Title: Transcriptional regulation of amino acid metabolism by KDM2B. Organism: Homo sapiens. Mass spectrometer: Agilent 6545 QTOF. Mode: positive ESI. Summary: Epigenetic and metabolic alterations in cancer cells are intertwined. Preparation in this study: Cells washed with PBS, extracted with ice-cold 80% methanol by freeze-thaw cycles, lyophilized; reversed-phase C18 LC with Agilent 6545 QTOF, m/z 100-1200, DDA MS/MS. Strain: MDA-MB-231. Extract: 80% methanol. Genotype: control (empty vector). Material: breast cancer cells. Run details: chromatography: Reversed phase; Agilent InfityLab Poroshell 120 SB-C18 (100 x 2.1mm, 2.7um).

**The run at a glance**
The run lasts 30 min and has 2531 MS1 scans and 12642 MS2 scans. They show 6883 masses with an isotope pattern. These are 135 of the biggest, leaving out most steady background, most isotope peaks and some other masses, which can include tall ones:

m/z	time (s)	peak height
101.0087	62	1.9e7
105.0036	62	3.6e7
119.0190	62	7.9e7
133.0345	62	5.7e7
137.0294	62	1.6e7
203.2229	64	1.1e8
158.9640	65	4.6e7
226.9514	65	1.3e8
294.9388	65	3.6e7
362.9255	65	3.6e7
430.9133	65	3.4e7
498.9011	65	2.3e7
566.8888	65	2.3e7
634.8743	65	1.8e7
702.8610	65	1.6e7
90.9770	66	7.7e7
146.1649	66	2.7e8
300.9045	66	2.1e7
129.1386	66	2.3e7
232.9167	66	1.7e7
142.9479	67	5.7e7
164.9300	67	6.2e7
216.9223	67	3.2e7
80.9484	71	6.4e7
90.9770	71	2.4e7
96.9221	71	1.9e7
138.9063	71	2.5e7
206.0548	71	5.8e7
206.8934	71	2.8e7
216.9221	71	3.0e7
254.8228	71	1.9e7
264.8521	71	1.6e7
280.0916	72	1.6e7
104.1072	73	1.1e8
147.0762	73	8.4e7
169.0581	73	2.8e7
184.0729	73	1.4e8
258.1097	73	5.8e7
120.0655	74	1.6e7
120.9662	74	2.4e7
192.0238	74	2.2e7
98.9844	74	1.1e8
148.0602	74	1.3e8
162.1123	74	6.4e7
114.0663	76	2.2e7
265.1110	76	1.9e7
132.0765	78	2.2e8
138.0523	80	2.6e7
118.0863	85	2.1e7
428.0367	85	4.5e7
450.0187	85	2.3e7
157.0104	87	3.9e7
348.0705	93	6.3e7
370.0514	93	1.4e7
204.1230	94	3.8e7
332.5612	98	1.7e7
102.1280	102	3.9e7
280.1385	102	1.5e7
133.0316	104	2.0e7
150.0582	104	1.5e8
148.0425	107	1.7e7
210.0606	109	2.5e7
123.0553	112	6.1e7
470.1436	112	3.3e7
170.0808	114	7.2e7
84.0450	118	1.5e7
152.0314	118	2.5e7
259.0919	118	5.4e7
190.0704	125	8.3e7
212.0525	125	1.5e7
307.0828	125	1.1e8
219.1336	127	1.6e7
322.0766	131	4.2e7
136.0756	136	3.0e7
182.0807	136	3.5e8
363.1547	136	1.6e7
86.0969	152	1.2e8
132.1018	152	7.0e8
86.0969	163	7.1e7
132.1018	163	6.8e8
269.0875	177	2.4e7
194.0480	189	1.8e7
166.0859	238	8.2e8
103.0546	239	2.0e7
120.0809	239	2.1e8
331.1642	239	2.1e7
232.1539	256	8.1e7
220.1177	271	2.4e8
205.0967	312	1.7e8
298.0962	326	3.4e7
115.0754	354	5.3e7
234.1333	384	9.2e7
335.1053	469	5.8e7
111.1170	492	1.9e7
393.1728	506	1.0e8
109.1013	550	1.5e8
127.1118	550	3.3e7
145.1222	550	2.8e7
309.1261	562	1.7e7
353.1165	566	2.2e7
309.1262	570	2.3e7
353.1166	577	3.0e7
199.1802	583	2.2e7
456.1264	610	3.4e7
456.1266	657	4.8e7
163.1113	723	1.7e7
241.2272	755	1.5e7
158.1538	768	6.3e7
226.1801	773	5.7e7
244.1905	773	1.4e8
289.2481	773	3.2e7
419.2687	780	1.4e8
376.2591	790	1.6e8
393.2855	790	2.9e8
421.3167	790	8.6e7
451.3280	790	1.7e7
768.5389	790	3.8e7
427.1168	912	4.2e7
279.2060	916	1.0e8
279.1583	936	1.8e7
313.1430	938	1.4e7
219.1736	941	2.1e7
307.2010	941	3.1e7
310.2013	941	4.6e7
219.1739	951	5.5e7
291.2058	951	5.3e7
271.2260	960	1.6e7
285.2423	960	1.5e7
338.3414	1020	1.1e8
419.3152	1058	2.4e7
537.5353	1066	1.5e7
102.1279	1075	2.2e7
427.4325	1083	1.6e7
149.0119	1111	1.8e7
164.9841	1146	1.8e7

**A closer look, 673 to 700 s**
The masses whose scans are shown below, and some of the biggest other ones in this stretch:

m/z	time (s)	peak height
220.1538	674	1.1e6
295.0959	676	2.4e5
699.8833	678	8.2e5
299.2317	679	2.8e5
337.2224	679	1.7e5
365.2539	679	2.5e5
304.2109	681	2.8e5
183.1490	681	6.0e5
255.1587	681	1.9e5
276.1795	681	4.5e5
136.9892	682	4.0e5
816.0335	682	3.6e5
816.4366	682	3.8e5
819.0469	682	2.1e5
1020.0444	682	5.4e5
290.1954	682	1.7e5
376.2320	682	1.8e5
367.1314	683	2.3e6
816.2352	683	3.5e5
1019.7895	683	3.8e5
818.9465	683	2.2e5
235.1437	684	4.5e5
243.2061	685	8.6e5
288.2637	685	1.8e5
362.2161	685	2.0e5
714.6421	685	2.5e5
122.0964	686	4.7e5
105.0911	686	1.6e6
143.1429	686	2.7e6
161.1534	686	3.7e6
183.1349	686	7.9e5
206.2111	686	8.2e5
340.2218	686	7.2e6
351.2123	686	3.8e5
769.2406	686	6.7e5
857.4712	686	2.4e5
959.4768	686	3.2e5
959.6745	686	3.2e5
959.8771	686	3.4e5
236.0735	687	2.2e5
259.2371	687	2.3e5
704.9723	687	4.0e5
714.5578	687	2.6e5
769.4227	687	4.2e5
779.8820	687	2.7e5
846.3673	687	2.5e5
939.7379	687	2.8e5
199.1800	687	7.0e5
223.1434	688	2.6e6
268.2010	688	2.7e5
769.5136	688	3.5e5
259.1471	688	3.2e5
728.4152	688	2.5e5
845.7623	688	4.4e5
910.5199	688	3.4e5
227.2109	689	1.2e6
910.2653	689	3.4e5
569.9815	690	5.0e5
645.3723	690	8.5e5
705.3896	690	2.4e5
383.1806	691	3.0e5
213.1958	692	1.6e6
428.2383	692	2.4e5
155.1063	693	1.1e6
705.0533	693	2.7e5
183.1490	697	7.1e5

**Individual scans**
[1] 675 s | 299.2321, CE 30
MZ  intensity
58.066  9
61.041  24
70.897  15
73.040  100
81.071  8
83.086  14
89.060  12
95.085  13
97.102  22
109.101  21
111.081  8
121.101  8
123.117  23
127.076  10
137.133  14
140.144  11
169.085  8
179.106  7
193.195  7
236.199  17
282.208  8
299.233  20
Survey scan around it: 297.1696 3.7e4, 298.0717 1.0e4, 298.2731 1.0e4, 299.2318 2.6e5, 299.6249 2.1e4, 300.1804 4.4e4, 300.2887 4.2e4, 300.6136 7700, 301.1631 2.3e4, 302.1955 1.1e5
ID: Peaks explained: 137.133 C10H17+, 123.117 C9H15+, 109.101 C8H13+, 97.102 C7H13+, 83.086 C6H11+, 73.040 C2H5N2O+. Ion formula probably C16H31N2O3+.

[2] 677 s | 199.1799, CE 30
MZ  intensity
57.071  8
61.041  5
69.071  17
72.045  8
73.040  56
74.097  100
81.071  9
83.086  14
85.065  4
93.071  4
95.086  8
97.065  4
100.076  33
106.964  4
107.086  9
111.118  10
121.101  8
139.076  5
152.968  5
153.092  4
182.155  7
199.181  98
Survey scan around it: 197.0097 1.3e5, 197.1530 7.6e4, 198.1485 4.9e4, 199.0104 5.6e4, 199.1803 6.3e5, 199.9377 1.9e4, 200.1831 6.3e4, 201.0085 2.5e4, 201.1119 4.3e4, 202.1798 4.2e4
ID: Fragment formulas: 100.076 C5H10NO+, 74.097 C4H12N+, 73.040 C2H5N2O+, 69.071 C5H9+. C11H23N2O+; most likely C11H22N2O as [M+H]+. No structure assigned.
Possible structures for C11H22N2O [M+H]+ (probability):
3-cyclohexyl-1,1-diethylurea, CCN(CC)C(=O)NC1CCCCC1 0.10
none of these 0.90

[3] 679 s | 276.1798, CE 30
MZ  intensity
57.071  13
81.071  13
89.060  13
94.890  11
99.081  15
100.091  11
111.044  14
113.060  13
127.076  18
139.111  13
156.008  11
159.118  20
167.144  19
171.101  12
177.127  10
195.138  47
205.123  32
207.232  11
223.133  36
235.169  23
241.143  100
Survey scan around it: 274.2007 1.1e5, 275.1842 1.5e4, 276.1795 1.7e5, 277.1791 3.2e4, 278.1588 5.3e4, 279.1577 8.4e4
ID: Mass differences fit H2O + NH3 to 241.143. C13H26NO5+; most likely C13H22O5 as [M+NH4]+. No structure assigned.

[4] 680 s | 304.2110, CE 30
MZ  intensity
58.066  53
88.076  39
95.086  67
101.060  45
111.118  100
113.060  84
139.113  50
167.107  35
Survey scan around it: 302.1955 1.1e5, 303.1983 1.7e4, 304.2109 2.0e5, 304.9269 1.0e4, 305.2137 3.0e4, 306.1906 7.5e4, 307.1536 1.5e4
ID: Ion formula probably C15H30NO5+.

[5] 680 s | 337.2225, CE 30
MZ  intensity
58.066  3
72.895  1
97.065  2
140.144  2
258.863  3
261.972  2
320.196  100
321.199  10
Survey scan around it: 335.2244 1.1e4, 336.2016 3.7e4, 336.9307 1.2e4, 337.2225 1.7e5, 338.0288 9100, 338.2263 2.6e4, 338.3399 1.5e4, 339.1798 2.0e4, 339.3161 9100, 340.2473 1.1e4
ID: Ion formula probably C17H29N4O3+. This ion alone may not settle the call.

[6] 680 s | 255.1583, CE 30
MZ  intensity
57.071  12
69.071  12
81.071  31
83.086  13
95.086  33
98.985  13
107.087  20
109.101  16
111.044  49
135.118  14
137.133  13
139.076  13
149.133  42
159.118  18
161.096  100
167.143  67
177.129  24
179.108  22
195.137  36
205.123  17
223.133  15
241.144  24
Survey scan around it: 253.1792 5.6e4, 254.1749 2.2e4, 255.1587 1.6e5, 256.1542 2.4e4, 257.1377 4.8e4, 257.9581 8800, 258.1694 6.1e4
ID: Ion formula C14H23O4+; adduct and structure open.

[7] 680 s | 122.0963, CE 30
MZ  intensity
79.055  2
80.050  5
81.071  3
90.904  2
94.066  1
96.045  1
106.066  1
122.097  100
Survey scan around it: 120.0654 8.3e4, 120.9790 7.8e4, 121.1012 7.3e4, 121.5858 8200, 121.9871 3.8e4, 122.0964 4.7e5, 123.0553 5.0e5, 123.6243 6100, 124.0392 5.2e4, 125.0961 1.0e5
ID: Fragments: 81.071 C6H9+, 80.050 C5H6N+. Ion formula C8H12N+; adduct and structure open.

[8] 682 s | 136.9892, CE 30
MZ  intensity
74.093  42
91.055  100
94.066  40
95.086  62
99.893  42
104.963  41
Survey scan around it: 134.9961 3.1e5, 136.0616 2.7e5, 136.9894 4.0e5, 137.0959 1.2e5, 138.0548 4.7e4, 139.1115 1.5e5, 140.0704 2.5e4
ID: Probably not a sample metabolite as such: iron adduct ion, FeC2H9O3+. A better scan would help confirm this.

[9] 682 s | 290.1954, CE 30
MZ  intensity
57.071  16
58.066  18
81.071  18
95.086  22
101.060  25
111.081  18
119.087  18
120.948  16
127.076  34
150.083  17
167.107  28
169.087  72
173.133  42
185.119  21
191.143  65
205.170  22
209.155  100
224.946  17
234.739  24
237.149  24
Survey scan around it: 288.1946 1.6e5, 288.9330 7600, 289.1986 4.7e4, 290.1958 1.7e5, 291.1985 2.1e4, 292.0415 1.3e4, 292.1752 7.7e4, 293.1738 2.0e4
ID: Ion formula probably C14H28NO5+.

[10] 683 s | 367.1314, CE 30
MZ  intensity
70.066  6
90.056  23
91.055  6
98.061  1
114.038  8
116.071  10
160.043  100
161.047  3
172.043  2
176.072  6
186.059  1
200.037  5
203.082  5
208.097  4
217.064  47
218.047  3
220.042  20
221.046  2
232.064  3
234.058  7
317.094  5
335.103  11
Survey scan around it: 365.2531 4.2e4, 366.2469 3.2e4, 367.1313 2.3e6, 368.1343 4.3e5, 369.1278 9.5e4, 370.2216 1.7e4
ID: Assigned product ions: 160.043 C6H10NO2S+, 116.071 C5H10NO2+, 114.038 C5H8NS+, 90.056 C3H8NO2+. [M+H]+ of C17H22N2O5S, probably COC(=O)C(NC(=O)Cc1ccccc1)C1NC(C(=O)O)C(C)(C)S1. Likely class: Carboxylic acids and derivatives.
Possible structures for C17H22N2O5S [M+H]+ (probability):
COC(=O)C(NC(=O)Cc1ccccc1)C1NC(C(=O)O)C(C)(C)S1 0.72
none of these 0.28

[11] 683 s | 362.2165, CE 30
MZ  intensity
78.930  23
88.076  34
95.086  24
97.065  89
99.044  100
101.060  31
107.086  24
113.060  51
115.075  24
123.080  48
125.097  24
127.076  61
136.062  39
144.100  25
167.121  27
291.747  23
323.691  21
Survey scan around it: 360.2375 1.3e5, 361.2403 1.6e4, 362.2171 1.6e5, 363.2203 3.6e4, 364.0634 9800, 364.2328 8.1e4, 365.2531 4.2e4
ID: Ion formula probably C17H32NO7+.

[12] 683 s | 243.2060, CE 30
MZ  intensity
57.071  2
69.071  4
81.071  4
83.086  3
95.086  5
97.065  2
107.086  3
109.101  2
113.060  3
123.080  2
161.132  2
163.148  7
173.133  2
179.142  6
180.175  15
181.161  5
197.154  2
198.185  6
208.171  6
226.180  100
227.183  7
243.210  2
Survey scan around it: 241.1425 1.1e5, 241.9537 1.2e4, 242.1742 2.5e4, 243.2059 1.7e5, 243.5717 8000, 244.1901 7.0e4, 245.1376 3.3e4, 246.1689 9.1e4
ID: C13H27N2O2+; most likely C13H26N2O2 as [M+H]+. No structure assigned.

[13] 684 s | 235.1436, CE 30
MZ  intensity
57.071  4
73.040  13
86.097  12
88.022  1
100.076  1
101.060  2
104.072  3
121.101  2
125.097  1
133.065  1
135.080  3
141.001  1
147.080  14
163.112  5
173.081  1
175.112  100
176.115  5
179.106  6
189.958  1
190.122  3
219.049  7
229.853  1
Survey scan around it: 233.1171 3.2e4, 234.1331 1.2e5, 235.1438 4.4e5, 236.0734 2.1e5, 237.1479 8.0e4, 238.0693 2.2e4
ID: Assigned product ions: 175.112 C12H15O+, 147.080 C10H11O+, 73.040 C2H5N2O+. C13H19N2O2+; most likely C13H18N2O2 as [M+H]+. No structure assigned.

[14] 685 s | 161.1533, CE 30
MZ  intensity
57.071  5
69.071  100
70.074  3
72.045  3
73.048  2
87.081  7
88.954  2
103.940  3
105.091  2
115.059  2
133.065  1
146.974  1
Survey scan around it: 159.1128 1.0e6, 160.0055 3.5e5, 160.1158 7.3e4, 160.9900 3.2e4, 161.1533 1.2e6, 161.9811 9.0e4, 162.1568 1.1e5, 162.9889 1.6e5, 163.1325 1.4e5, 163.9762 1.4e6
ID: Fragment formulas: 87.081 C5H11O+, 69.071 C5H9+, 57.071 C4H9+. C9H21O2+; most likely C9H20O2 as [M+H]+. No structure assigned.

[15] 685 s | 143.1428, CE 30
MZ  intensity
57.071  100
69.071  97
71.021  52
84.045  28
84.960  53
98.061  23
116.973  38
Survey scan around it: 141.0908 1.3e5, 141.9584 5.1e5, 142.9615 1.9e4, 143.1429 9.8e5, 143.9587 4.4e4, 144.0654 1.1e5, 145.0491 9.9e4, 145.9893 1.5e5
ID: C9H19O+; most likely C9H18O as [M+H]+. No structure assigned. A better scan would help confirm this.

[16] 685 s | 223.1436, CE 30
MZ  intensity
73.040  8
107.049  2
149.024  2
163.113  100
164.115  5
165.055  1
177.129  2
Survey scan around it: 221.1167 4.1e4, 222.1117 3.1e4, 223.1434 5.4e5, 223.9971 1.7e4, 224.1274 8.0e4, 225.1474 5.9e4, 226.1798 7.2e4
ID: Ion formula C12H19N2O2+; adduct and structure open. Likely class: Benzene and substituted derivatives.

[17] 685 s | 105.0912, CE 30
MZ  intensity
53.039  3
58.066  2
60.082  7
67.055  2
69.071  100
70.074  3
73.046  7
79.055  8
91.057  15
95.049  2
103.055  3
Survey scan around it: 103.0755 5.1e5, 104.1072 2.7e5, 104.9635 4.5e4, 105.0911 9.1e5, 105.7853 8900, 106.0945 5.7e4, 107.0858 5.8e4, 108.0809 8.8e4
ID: C5H13O2+; most likely C5H12O2 as [M+H]+. No structure assigned. Likely class: Organooxygen compounds.
Possible structures for C5H12O2 [M+H]+ (probability):
neopentyl glycol, CC(C)(CO)CO 0.35
1,5-Pentanediol, OCCCCCO 0.06
CC(O)CC(C)O 0.03
3-methylbutane-1,2-diol, CC(C)C(O)CO 0.03
pentane-1,2-diol, CCCC(O)CO 0.03
none of these 0.50

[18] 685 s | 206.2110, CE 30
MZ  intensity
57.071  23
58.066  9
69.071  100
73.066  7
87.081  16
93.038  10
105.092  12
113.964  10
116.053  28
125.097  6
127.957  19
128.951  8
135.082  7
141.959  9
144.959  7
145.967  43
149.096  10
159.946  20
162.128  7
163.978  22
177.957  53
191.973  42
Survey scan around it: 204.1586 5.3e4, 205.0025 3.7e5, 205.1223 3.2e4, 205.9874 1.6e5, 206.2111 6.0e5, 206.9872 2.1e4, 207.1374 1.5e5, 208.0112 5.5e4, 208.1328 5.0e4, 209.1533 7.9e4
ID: C11H28NO2+; most likely C11H24O2 as [M+NH4]+. No structure assigned. Some main peaks are unassigned, so the spectrum may be mixed.

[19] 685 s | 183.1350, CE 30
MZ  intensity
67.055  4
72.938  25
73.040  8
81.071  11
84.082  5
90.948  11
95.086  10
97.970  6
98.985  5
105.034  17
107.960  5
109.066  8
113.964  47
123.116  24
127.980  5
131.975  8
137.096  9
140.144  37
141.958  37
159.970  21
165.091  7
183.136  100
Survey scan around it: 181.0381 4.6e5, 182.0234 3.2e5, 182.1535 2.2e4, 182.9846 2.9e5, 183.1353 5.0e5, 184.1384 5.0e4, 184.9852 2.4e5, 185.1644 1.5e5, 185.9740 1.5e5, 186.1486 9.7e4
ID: Comes out with scan 14, and the two masses fit one molecule, C9H20O2, as [M+H]+ there and [M+Na]+ here. Without that clue: By mass alone: 137.096 C9H13O+.

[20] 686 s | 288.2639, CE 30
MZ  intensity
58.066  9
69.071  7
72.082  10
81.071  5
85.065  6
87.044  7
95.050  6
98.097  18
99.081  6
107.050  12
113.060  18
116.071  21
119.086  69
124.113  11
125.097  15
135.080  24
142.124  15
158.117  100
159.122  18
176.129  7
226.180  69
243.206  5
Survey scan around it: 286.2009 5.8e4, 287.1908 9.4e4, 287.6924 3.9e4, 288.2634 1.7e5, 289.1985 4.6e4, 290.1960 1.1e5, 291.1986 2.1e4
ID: By mass alone: 116.071 C5H10NO2+, 99.081 C6H11O+, 98.097 C6H12N+, 87.044 C4H7O2+, 69.071 C5H9+.

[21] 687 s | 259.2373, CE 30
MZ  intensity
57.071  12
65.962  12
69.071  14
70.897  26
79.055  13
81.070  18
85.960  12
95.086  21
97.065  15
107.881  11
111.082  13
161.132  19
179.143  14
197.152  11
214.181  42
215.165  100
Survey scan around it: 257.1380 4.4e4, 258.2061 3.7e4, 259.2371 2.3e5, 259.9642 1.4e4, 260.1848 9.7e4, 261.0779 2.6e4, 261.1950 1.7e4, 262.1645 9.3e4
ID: Mass differences fit C2H7N to 214.181. Ion formula probably C14H31N2O2+. This spectrum alone may not be enough to confirm it. Some main peaks are unassigned, so the spectrum may be mixed.

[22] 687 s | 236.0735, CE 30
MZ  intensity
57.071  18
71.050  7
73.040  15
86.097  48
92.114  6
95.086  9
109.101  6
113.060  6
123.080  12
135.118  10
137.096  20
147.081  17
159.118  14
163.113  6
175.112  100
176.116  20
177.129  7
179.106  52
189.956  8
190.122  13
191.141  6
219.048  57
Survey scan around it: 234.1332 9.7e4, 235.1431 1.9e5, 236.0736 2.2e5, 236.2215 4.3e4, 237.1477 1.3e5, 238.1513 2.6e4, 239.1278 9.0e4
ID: Mass differences fit NH3 to 219.048. Ion formula C12H14NO2S+; adduct and structure open. This ion alone may not settle the call.

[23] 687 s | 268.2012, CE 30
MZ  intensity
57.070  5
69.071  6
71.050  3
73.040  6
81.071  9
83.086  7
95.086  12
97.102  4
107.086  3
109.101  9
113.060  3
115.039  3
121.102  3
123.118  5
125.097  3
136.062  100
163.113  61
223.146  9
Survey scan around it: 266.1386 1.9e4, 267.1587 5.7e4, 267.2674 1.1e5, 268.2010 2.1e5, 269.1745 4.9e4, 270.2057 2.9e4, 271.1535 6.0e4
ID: By mass alone: 163.113 C11H15O+, 109.101 C8H13+, 95.086 C7H11+, 83.086 C6H11+, 81.071 C6H9+.

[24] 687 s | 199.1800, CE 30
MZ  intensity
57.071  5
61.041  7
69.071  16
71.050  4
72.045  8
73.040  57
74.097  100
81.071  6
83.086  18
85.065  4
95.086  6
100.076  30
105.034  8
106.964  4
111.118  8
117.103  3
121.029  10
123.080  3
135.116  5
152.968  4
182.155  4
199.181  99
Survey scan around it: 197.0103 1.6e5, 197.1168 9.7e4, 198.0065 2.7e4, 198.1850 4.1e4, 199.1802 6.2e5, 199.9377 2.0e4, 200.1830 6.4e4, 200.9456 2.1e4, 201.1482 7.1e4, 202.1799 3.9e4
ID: C11H23N2O+; most likely C11H22N2O as [M+H]+. No structure assigned.
Possible structures for C11H22N2O [M+H]+ (probability):
3-cyclohexyl-1,1-diethylurea, CCN(CC)C(=O)NC1CCCCC1 0.10
none of these 0.90

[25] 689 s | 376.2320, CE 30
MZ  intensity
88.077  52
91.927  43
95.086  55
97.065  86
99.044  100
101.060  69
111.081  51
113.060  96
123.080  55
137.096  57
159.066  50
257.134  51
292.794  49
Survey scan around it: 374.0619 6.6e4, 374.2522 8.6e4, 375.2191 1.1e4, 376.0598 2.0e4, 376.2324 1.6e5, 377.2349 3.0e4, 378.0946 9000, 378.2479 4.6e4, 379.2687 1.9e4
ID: Fragments: 113.060 C6H9O2+, 101.060 C5H9O2+, 99.044 C5H7O2+, 97.065 C6H9O+. Ion formula probably C18H34NO7+.

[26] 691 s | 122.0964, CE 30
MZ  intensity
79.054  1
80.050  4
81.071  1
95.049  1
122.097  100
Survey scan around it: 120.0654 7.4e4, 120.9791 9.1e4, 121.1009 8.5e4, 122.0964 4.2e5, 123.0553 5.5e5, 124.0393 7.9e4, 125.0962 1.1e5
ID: Assigned product ions: 81.071 C6H9+, 80.050 C5H6N+, 79.054 C6H7+. Ion formula C8H12N+; adduct and structure open.

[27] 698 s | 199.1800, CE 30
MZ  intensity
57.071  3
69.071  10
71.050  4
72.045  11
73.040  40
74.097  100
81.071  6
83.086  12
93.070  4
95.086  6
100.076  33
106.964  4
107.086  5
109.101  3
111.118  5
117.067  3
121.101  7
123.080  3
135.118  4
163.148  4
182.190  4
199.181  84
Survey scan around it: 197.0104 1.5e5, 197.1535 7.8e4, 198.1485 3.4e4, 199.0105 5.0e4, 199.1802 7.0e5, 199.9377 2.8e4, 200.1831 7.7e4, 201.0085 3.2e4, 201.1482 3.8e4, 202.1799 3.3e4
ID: C11H23N2O+; most likely C11H22N2O as [M+H]+. No structure assigned.
Possible structures for C11H22N2O [M+H]+ (probability):
3-cyclohexyl-1,1-diethylurea, CCN(CC)C(=O)NC1CCCCC1 0.10
none of these 0.90

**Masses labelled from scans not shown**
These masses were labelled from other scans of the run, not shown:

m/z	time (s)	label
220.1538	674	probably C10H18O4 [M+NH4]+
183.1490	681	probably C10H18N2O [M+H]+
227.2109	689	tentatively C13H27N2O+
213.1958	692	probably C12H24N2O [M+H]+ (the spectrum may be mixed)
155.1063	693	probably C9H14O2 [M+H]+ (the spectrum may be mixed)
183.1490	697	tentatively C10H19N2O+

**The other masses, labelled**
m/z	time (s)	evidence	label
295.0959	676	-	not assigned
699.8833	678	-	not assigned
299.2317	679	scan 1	tentatively C16H31N2O3+
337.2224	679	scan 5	tentatively C17H29N4O3+
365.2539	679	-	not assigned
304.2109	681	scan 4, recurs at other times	tentatively C15H30NO5+ (perhaps background, or a peak's tail)
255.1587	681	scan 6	C14H23O4+
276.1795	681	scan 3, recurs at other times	probably C13H22O5 [M+NH4]+ (perhaps background, or a peak's tail)
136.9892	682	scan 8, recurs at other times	probably an iron adduct ion (perhaps background, or a peak's tail)
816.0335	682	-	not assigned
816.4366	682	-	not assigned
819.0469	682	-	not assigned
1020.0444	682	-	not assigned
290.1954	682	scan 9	tentatively C14H28NO5+
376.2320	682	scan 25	tentatively C18H34NO7+
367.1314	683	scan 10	likely COC(=O)C(NC(=O)Cc1ccccc1)C1NC(C(=O)O)C(C)(C)S1, C17H22N2O5S [M+H]+
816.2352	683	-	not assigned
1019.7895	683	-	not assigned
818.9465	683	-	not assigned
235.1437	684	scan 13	probably C13H18N2O2 [M+H]+
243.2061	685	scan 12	probably C13H26N2O2 [M+H]+
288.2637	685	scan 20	not assigned
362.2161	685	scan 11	tentatively C17H32NO7+
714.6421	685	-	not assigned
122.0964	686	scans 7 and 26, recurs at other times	C8H12N+ (perhaps background, or a peak's tail)
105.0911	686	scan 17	probably C5H12O2 [M+H]+
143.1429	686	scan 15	probably C9H18O [M+H]+
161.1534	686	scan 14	probably C9H20O2 [M+H]+
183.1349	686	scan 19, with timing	probably [M+Na]+ of the molecule that gives 161.1534 (C9H20O2)
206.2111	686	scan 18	probably C11H24O2 [M+NH4]+ (the spectrum may be mixed)
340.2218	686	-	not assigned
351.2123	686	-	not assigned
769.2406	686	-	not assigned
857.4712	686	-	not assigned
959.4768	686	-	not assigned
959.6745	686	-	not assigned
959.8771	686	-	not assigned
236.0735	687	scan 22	probably C12H14NO2S+
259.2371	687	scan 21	tentatively C14H31N2O2+ (the spectrum may be mixed)
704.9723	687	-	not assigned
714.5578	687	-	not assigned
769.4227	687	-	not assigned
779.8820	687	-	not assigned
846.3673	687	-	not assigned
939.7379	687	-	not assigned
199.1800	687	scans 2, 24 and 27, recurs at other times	probably C11H22N2O [M+H]+ (perhaps background, or a peak's tail)
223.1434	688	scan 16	C12H19N2O2+
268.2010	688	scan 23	not assigned
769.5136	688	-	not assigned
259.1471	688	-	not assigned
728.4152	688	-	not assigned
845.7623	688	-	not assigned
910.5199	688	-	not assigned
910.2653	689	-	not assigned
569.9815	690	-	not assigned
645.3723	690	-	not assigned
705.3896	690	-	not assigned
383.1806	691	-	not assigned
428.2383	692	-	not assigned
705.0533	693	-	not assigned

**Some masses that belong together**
- At 686 s, 2 masses probably come from one molecule, C9H20O2: 161.1534 [M+H]+ and 183.1349 [M+Na]+.